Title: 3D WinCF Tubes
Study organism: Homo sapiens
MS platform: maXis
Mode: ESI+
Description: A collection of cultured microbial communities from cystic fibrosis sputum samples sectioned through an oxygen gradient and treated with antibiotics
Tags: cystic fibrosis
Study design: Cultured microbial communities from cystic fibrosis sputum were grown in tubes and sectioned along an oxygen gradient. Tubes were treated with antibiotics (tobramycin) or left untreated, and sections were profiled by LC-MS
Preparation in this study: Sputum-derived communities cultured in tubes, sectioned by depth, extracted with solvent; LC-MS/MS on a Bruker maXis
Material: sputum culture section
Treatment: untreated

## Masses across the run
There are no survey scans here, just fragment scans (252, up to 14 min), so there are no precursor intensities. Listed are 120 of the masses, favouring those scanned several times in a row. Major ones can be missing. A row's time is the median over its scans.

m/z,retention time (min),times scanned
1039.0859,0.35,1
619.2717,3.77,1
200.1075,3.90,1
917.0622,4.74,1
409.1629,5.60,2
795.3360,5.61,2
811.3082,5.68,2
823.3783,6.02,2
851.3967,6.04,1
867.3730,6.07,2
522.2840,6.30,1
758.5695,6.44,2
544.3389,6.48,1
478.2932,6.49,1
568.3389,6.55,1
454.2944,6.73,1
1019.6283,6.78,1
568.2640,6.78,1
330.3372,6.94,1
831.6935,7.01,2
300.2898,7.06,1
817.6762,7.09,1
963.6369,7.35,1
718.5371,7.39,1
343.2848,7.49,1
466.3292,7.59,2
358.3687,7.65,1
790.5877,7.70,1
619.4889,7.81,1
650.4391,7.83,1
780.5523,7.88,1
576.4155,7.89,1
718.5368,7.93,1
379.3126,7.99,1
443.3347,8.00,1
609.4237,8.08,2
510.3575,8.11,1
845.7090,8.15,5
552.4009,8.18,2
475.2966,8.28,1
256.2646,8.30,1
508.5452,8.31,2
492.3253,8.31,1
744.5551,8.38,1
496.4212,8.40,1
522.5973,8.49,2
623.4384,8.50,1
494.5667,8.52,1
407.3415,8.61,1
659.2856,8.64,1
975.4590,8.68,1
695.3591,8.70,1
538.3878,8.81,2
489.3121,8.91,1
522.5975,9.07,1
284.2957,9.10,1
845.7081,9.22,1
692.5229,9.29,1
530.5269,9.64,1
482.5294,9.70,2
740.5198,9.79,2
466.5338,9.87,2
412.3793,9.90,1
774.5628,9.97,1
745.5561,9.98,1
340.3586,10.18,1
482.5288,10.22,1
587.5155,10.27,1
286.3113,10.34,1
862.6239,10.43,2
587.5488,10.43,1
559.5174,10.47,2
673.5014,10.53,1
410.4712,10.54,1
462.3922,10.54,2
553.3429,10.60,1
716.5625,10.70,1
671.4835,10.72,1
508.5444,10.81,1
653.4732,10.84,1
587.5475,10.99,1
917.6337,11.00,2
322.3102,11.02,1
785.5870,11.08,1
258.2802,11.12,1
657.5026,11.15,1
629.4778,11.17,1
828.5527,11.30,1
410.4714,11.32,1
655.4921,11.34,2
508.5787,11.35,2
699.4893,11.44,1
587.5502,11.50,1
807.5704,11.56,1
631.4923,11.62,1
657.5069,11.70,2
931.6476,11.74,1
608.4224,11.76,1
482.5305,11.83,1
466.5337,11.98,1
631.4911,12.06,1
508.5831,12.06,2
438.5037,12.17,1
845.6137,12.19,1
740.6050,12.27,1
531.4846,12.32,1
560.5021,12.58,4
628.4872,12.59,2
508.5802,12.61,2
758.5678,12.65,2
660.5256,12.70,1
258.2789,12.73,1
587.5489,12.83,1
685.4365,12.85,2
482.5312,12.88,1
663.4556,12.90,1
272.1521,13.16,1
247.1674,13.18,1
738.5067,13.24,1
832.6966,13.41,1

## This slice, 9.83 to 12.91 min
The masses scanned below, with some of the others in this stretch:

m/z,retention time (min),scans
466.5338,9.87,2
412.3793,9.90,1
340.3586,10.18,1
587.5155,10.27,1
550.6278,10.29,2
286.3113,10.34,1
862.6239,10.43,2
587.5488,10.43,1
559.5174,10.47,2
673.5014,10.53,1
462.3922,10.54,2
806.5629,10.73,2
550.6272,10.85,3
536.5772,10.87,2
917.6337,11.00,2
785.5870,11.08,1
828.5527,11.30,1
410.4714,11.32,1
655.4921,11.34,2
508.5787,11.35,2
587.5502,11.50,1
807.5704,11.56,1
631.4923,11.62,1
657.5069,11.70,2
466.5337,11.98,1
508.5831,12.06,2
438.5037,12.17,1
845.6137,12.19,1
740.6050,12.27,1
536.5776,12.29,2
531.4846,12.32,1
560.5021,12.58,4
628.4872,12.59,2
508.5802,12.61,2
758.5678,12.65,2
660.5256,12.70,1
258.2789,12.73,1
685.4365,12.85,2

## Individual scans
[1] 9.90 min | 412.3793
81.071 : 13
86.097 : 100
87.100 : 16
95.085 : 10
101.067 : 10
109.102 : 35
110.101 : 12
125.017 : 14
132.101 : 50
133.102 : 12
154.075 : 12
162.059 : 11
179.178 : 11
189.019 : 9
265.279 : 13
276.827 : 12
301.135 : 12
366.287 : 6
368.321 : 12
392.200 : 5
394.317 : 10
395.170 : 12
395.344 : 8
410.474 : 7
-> C25H50NO3+; most likely C25H49NO3 as [M+H]+. No structure assigned. Confidence 0.84.
Candidates for C25H49NO3 [M+H]+, with the chance of each:
  4-methyl-2-(nonadecanoylamino)pentanoic acid, CCCCCCCCCCCCCCCCCCC(=O)NC(CC(C)C)C(=O)O (in silico), p=11%
  other, p=89%
Peaks:
  m/z 81.071 C6H9+
  m/z 86.097 C5H12N+
  m/z 95.085 C7H11+
  m/z 109.102 C8H13+
  m/z 132.101 C6H14NO2+
  m/z 179.178 C13H23+

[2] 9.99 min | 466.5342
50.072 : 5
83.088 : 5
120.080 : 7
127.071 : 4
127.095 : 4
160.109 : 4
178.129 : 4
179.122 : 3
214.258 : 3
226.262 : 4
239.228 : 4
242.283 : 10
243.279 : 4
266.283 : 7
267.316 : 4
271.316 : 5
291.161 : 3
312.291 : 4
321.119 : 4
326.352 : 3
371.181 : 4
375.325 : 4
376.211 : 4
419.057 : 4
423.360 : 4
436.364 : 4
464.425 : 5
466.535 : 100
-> Best ion formula, uncertain: C32H68N+.

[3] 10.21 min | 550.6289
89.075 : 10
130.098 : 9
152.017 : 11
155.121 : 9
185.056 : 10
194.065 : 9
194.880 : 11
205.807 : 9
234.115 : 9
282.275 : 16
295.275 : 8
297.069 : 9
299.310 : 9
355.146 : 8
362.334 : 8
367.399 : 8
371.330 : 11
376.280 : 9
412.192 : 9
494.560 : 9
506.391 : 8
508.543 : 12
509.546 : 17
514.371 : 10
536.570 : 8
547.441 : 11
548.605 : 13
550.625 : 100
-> Best ion formula, uncertain: C38H80N+.

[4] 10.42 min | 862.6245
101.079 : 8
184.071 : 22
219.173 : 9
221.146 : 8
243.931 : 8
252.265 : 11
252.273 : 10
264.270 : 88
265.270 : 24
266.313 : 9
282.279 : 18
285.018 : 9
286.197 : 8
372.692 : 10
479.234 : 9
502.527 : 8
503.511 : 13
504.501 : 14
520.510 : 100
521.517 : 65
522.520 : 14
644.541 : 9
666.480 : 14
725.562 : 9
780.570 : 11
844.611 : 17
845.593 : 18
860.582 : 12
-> C46H88NO13+; most likely C46H87NO13 as [M+H]+. No structure assigned. Confidence 0.99.
Peaks:
  m/z 219.173 C15H23O+
  m/z 264.270 C18H34N+
  m/z 282.279 C18H36NO+
  m/z 520.510 C34H66NO2+
  m/z 644.541 C37H74NO7+
  m/z 666.480 C34H68NO11+
  m/z 844.611 C46H86NO12+ (loss of H2O)
  m/z 845.593 C46H85O13+ (loss of NH3)

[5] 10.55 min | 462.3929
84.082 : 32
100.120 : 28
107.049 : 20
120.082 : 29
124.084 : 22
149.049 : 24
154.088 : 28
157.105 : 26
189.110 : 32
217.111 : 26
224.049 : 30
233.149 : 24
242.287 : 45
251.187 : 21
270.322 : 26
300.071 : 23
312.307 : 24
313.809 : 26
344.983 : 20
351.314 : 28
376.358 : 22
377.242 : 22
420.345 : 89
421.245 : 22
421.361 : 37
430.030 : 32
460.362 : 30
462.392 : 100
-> Best ion formula, uncertain: C27H53NNaO3+. Another ion of the same compound would help confirm this.

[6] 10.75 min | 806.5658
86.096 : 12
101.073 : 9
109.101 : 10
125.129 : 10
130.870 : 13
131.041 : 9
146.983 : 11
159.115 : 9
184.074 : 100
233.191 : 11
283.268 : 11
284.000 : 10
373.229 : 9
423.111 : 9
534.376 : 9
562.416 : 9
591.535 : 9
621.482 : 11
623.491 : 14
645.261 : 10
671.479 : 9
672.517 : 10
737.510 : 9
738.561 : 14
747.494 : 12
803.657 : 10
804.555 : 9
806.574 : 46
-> Probably PC 38:6, C46H80NO8P, as [M+H]+. Confidence 0.74.
Peaks:
  m/z 86.096 C5H12N+
  m/z 109.101 C8H13+
  m/z 146.983 C4H4O4P+
  m/z 671.479 C41H68O5P+
  m/z 737.510 C42H74O8P+ (loss of C4H7N)
  m/z 747.494 C43H72O8P+ (loss of C3H9N)
  m/z 806.574 precursor

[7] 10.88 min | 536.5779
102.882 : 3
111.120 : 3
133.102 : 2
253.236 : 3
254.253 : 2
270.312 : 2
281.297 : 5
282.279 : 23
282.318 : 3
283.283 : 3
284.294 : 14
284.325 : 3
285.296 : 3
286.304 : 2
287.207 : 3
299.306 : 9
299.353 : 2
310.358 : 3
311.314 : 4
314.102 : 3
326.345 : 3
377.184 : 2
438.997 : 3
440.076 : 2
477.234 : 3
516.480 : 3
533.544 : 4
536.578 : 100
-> Best ion formula, uncertain: C36H74NO+. A better scan would help confirm this.

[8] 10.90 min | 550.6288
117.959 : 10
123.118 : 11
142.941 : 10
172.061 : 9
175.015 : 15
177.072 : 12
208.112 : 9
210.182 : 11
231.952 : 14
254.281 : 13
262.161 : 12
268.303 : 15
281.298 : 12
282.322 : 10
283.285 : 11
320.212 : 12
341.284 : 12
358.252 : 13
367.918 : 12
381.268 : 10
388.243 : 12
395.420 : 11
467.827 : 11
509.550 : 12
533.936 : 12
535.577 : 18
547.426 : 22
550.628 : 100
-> Best ion formula, uncertain: C38H80N+. Some main peaks are unassigned, so the spectrum may be mixed.

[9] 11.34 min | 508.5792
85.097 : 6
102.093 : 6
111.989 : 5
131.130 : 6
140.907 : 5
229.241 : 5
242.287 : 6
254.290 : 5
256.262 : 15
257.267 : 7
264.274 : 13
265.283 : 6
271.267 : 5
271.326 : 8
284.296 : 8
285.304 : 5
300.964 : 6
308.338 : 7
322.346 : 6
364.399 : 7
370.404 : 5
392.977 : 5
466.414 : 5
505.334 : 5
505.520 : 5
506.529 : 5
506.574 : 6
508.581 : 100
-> Best ion formula, uncertain: C35H74N+. A better scan would help confirm this.

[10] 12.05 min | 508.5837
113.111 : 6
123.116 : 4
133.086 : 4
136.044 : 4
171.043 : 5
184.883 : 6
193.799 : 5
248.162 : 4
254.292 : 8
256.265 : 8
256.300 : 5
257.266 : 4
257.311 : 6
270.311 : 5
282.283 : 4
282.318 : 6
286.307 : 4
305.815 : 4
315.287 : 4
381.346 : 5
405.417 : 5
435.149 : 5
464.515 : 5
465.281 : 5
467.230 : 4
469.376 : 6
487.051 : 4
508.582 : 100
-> Best ion formula, uncertain: C35H74N+. A better scan would help confirm this.

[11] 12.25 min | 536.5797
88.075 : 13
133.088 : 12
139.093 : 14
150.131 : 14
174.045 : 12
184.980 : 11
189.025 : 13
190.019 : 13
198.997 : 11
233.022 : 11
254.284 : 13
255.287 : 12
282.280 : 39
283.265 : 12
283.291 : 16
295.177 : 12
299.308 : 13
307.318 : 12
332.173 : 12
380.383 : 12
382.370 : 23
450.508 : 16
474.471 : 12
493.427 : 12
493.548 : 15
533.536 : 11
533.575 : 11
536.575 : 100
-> Low-mass fragments fit 88.075 C4H10NO+.

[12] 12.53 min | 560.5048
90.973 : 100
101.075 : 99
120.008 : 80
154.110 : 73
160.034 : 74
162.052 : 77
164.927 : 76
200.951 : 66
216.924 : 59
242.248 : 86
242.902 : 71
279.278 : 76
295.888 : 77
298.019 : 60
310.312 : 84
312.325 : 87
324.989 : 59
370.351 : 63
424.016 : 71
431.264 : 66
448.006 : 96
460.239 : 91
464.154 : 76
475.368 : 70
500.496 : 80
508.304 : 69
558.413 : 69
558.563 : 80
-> Best ion formula, uncertain: C34H67NNaO3+. Another ion of the same compound would help confirm this.

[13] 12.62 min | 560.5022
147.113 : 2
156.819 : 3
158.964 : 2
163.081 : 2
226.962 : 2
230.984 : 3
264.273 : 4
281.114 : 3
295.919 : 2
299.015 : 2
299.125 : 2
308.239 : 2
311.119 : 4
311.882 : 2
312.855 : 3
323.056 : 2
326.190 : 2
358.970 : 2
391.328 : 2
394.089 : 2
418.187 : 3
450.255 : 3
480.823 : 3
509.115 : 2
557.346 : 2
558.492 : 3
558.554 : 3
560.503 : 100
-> Composition C34H67NNaO3+; not identified further. Another ion of the same compound would help confirm this.

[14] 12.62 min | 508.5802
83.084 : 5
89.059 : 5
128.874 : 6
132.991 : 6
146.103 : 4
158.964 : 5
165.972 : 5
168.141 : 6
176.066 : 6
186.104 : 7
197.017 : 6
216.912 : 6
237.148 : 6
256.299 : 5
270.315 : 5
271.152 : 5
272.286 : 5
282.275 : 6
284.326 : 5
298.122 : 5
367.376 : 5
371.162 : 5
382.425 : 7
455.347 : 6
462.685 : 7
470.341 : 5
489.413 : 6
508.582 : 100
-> Best ion formula, uncertain: C35H74N+. A better scan would help confirm this.

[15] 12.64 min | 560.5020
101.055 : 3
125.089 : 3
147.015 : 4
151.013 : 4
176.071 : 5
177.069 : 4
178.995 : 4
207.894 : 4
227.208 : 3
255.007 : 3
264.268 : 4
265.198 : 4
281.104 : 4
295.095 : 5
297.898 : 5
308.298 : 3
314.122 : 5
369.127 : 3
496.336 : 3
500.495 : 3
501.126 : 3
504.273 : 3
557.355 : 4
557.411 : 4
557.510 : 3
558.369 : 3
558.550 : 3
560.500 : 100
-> Composition C34H67NNaO3+; not identified further. Another ion of the same compound would help confirm this.

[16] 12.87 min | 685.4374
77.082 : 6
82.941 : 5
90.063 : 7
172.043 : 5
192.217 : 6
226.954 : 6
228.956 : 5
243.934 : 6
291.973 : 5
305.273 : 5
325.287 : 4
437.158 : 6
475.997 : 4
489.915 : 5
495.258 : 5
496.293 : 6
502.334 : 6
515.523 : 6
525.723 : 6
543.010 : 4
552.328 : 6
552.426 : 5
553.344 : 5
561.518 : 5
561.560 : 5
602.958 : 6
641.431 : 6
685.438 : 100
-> Composition C42H63NaO4P+; not identified further. Another ion of the same compound would help confirm this.

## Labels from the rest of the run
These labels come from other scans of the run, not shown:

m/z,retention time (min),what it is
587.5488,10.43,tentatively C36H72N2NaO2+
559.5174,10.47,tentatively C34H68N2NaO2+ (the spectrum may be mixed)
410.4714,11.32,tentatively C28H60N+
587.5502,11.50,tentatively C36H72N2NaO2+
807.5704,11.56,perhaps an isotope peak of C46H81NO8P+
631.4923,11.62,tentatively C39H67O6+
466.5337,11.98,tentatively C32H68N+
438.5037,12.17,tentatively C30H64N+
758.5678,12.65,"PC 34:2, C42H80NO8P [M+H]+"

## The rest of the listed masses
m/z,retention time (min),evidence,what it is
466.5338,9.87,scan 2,tentatively C32H68N+
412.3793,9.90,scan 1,probably C25H49NO3 [M+H]+
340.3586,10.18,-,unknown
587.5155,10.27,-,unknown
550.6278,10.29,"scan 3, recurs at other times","tentatively C38H80N+ (perhaps background, or a peak's tail)"
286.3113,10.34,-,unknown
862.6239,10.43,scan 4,probably C46H87NO13 [M+H]+
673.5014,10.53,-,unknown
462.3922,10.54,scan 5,tentatively C27H53NNaO3+
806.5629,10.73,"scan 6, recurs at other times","likely PC 38:6, C46H80NO8P [M+H]+ (perhaps background, or a peak's tail)"
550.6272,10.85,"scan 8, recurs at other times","tentatively C38H80N+ (the spectrum may be mixed) (perhaps background, or a peak's tail)"
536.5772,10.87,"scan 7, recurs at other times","tentatively C36H74NO+ (perhaps background, or a peak's tail)"
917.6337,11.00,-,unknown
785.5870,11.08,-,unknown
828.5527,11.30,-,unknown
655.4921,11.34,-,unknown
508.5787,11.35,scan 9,tentatively C35H74N+
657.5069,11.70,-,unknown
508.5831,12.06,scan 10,tentatively C35H74N+
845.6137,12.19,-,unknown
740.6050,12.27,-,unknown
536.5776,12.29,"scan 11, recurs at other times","unknown (perhaps background, or a peak's tail)"
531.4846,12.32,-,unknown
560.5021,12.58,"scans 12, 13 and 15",tentatively C34H67NNaO3+
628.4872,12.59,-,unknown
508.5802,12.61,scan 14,tentatively C35H74N+
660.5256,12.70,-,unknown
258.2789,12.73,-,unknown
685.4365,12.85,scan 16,probably C42H63NaO4P+